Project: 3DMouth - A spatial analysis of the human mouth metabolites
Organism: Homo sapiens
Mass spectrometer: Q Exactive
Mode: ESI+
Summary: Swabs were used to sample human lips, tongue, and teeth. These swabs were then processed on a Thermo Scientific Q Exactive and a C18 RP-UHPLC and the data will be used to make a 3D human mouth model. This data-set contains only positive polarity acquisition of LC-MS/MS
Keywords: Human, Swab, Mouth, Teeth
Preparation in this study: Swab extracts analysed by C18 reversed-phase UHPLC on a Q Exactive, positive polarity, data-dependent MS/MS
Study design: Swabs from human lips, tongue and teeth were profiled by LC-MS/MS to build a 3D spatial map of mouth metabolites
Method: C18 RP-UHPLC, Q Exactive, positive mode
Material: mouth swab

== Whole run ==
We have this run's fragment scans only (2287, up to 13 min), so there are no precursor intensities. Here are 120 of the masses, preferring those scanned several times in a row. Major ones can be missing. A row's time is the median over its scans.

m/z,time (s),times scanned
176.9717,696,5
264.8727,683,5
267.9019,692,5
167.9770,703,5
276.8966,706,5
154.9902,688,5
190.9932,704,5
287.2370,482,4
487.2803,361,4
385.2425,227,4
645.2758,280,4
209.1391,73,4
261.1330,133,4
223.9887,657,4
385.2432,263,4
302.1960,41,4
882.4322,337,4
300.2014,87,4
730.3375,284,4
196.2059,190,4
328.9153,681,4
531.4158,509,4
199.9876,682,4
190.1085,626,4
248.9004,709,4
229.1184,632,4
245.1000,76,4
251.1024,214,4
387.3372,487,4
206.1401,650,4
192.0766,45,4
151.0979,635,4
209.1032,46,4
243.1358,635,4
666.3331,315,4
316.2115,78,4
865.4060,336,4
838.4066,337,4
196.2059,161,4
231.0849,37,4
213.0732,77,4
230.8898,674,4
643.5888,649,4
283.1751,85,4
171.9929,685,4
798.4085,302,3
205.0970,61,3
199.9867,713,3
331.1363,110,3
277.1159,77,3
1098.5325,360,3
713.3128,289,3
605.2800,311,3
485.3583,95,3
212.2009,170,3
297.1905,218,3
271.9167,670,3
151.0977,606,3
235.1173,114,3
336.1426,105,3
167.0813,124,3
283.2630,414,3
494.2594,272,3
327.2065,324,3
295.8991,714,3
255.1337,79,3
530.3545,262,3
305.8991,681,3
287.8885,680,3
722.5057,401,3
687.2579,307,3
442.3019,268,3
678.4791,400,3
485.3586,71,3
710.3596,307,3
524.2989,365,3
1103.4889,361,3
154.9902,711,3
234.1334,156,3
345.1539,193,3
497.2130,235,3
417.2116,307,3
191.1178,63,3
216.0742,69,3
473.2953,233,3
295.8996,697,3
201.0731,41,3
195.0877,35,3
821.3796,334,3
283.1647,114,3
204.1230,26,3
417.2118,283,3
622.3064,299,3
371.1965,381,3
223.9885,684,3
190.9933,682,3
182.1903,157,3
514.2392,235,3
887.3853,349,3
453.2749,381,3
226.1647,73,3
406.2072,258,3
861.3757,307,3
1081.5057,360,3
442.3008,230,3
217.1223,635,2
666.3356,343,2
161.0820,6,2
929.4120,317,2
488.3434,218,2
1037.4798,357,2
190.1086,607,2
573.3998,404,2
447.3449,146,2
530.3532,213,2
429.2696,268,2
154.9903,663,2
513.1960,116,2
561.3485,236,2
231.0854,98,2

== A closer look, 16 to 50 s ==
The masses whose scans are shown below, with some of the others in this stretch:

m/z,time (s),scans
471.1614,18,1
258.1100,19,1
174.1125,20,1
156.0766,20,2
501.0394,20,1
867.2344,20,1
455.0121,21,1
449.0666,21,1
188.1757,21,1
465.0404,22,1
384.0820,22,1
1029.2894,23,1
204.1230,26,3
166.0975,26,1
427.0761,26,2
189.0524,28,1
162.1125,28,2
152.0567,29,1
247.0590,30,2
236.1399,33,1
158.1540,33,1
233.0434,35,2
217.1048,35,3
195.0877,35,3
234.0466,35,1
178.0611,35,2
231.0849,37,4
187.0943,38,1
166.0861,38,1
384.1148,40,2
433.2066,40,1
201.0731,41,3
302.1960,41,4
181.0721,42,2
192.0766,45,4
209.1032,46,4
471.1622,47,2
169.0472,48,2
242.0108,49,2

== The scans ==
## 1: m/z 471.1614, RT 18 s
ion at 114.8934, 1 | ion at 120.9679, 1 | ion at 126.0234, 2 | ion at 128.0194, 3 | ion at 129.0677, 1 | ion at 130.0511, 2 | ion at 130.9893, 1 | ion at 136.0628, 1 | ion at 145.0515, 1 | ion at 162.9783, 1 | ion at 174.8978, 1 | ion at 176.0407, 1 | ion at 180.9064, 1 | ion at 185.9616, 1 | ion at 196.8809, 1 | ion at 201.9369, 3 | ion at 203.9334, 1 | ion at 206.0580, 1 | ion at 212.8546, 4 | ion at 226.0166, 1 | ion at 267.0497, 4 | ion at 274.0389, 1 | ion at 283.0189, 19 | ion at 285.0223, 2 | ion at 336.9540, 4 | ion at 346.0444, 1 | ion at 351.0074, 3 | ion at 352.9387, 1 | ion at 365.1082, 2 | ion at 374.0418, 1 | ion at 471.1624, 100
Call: Ion formula probably C20H32KO10+. Another ion of the same compound would help confirm this.

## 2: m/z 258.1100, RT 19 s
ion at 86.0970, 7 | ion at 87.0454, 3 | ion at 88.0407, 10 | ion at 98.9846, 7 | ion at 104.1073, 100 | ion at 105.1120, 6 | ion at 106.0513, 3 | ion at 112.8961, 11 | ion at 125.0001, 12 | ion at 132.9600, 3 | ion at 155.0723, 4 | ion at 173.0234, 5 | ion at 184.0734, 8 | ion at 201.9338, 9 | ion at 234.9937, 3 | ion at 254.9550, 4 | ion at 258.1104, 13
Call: Composition C8H21NO6P+; not identified further. Class: Glycerophospholipids. A better scan would help confirm this.
Annotated peaks: 258.1104 precursor; 184.0734 C5H15NO4P+ (C3H6O2 lost); 125.0001 C2H6O4P+; 104.1073 C5H14NO+; 98.9846 H4O4P+; 86.0970 C5H12N+

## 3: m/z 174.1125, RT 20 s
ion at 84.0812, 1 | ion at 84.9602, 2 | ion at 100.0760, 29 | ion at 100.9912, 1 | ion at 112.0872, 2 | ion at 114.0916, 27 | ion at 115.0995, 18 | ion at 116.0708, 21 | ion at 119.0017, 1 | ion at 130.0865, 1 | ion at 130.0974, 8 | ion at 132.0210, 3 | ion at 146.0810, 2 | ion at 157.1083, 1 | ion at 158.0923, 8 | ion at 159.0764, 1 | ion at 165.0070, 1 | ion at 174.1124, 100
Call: Likely formula C8H15NO3 ([M+H]+, ion C8H16NO3+).
Annotated peaks: 174.1124 precursor; 146.0810 C6H12NO3+ (C2H4 lost); 116.0708 C5H10NO2+ (C3H6O lost); 114.0916 C6H12NO+ (C2H4O2 lost); 100.0760 C5H10NO+ (C3H6O2 lost)
Possible structures for C8H15NO3 [M+H]+ (probability): CC(=O)CC(C)NC(C)C(=O)O, p=13%; not listed, p=87%

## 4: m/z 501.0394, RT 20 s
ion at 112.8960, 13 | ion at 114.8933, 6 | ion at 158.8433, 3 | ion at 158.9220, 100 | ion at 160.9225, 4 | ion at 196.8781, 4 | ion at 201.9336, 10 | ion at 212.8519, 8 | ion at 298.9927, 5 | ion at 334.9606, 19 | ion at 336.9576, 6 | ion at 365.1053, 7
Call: Likely inorganic or metal-containing ion.

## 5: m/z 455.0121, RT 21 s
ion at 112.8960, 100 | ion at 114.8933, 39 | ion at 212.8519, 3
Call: Likely inorganic or metal-containing ion.

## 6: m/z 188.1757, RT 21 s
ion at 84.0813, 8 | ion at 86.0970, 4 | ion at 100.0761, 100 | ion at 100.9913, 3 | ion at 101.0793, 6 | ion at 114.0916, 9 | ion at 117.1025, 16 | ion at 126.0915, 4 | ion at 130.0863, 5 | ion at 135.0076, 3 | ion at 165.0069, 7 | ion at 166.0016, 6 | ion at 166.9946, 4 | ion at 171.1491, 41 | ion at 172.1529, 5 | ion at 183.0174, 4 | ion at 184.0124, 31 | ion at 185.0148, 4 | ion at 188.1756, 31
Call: Tentatively N1-Acetylspermidine, CC(=O)NCCCNCCCCN or a related isomer (C9H21N3O, [M+H]+). Class: Carboximidic acids and derivatives.
Annotated peaks: 188.1756 precursor; 171.1491 C9H19N2O+ (NH3 lost); 117.1025 C5H13N2O+ (C4H9N lost); 114.0916 C6H12NO+ (C3H10N2 lost); 100.0761 C5H10NO+ (C4H12N2 lost); 84.0813 C5H10N+
Possible structures for C9H21N3O [M+H]+ (probability): N1-Acetylspermidine, CC(=O)NCCCNCCCCN, p=19%; not listed, p=81%

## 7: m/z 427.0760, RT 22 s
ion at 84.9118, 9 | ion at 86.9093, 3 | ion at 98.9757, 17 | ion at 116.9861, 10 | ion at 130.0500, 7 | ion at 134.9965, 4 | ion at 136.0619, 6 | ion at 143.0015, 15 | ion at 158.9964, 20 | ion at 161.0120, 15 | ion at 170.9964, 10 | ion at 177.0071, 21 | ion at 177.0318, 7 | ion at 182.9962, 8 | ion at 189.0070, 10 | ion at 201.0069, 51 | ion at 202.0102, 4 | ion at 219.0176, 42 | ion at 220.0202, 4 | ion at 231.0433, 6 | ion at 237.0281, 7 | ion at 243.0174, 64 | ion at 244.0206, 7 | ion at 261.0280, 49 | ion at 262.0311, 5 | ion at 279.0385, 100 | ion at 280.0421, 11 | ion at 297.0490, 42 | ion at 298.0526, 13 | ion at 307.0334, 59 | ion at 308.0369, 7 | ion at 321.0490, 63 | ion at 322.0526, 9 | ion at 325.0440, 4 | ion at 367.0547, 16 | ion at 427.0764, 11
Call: Neutral losses: C2H4O2 to 367.0547. By mass alone: 130.0500 C5H8NO3+. Formula: undetermined. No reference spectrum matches.

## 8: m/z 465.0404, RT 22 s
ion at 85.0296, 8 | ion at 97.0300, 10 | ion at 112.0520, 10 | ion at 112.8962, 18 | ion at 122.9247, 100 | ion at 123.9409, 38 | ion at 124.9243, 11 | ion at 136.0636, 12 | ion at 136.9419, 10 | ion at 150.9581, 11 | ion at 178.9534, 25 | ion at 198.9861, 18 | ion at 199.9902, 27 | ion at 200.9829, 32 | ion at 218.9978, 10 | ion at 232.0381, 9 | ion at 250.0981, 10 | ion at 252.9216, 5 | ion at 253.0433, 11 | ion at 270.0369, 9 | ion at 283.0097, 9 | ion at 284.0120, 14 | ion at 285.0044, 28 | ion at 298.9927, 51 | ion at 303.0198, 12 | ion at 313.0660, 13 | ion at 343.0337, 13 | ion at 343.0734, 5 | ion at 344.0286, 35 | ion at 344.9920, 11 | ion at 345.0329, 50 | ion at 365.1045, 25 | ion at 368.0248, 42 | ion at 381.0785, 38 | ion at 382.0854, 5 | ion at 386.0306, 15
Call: Likely inorganic or metal-containing ion. A better scan would help confirm this.

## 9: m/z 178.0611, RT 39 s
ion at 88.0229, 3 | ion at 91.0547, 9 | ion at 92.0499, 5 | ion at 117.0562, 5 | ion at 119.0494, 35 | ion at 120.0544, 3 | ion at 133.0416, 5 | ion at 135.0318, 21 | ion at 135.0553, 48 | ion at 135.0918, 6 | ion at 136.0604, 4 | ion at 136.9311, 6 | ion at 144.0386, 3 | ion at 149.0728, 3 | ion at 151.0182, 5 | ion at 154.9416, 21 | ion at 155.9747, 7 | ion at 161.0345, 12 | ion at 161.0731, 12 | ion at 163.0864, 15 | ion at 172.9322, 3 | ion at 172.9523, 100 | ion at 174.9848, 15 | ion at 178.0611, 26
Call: Composition C8H8N3O2+; not identified further.

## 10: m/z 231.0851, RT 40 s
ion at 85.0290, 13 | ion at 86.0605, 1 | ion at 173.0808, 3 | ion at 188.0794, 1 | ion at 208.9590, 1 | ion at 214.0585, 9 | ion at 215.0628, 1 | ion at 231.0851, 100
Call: Likely formula C9H12N4O2 ([M+Na]+, ion C9H12N4NaO2+). A better scan would help confirm this.
Annotated peaks: 231.0851 precursor; 214.0585 C9H9N3NaO2+ (NH3 lost); 188.0794 C8H11N3NaO+ (HNCO lost); 173.0808 C7H10N4Na+ (C2H2O2 lost); 86.0605 C4H8NO+; 85.0290 C4H5O2+

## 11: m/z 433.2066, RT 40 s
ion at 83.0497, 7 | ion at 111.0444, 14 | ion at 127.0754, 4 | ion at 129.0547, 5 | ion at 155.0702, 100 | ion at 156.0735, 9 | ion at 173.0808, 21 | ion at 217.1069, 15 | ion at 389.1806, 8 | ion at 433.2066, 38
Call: [M+H]+ of C20H32O10; best candidate, uncertain: 1,4,7,14,17,20-hexaoxacyclohexacosane-8,13,21,26-tetrone, O=C1CCCCC(=O)OCCOCCOC(=O)CCCCC(=O)OCCOCCO1. Class: Carboxylic acids and derivatives.
Annotated peaks: 433.2066 precursor; 389.1806 C18H29O9+ (C2H4O lost); 217.1069 C10H17O5+; 173.0808 C8H13O4+; 129.0547 C6H9O3+; 127.0754 C7H11O2+; 111.0444 C6H7O2+; 83.0497 C5H7O+
Possible structures for C20H32O10 [M+H]+ (probability): 1,4,7,14,17,20-hexaoxacyclohexacosane-8,13,21,26-tetrone, O=C1CCCCC(=O)OCCOCCOC(=O)CCCCC(=O)OCCOCCO1, p=67%; not listed, p=33%

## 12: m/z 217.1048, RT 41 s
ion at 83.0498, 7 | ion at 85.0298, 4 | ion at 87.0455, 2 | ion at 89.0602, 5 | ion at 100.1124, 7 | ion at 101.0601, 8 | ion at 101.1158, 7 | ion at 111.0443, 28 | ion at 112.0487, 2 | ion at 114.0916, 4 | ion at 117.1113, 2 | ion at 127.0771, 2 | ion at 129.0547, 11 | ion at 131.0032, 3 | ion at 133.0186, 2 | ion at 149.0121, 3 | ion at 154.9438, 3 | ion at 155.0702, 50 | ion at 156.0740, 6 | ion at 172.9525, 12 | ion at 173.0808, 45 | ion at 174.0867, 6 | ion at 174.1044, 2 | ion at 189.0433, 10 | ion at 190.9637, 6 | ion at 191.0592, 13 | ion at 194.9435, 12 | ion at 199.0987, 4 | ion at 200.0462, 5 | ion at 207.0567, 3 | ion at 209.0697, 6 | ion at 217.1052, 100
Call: Ion formula probably C9H14N4NaO+. A better scan would help confirm this.

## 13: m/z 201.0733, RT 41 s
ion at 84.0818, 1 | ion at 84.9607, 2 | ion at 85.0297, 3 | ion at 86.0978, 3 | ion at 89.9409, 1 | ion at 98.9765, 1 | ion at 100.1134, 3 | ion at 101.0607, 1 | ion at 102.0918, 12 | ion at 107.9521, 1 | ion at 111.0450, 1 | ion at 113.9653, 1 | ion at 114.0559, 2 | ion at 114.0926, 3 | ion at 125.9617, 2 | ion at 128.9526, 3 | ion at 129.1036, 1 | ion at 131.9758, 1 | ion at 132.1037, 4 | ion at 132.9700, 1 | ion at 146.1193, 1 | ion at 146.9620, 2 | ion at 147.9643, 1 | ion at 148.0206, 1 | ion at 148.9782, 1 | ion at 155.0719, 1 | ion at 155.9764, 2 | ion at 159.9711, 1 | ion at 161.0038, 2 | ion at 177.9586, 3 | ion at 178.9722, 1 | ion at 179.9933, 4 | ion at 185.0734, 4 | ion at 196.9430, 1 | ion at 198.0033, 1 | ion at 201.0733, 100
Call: By mass alone: 101.0607 C5H9O2+. Formula: undetermined. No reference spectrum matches.

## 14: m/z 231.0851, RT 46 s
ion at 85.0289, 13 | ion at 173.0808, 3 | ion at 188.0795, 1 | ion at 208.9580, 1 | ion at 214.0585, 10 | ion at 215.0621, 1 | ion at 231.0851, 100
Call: Likely formula C9H12N4O2 ([M+Na]+, ion C9H12N4NaO2+). A better scan would help confirm this.
Annotated peaks: 231.0851 precursor; 214.0585 C9H9N3NaO2+ (NH3 lost); 188.0795 C8H11N3NaO+ (HNCO lost); 173.0808 C7H10N4Na+ (C2H2O2 lost); 85.0289 C4H5O2+

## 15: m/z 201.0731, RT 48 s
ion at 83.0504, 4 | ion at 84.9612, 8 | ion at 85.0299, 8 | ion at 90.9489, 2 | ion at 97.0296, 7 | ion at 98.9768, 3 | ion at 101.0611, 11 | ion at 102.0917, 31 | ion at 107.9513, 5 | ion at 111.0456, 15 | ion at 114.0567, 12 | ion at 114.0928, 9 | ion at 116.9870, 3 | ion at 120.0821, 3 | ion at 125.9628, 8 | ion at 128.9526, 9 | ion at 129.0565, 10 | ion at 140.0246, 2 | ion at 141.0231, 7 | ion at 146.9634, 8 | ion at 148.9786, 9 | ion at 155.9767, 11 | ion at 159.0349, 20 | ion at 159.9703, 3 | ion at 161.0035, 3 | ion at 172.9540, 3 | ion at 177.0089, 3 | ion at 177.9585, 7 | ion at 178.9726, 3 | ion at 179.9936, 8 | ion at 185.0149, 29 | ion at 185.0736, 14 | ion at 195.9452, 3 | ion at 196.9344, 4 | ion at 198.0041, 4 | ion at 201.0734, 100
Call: Ion formula probably C7H14NaO5+. The call may need more than this one scan. Much of the strong signal is not assigned to this ion.

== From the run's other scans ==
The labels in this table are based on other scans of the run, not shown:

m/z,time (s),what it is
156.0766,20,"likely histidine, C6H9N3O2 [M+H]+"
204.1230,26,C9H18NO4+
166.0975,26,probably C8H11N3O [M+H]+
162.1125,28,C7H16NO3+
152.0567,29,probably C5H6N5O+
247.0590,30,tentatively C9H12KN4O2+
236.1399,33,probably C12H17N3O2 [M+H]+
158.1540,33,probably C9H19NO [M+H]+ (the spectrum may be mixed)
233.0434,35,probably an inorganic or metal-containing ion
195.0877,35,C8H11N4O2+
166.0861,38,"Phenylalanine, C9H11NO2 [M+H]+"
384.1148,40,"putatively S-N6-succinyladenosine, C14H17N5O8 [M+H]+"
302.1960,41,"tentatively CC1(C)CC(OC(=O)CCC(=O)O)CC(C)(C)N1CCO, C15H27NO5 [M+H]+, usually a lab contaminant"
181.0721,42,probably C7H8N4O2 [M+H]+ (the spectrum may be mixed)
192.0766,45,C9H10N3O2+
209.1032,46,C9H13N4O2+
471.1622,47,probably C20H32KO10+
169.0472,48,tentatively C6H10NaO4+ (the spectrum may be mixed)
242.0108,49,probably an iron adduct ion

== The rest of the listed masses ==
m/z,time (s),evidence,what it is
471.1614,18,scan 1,tentatively C20H32KO10+
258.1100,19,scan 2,probably C8H21NO6P+
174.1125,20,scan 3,probably C8H15NO3 [M+H]+
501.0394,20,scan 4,probably an inorganic or metal-containing ion
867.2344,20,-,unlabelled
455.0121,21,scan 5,probably an inorganic or metal-containing ion
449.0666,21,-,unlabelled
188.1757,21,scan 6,"tentatively N1-Acetylspermidine or an isomer, C9H21N3O [M+H]+"
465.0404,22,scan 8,probably an inorganic or metal-containing ion
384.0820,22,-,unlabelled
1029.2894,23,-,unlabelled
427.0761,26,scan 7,unlabelled
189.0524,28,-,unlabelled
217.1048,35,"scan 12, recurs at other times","tentatively C9H14N4NaO+ (perhaps background, or a peak's tail)"
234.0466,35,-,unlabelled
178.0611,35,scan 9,probably C8H8N3O2+
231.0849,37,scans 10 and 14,probably C9H12N4O2 [M+Na]+
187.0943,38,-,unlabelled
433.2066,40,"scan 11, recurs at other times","tentatively 1,4,7,14,17,20-hexaoxacyclohexacosane-8,13,21,26-tetrone, C20H32O10 [M+H]+, usually a lab contaminant (perhaps background, or a peak's tail)"
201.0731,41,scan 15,tentatively C7H14NaO5+ (the spectrum may be mixed)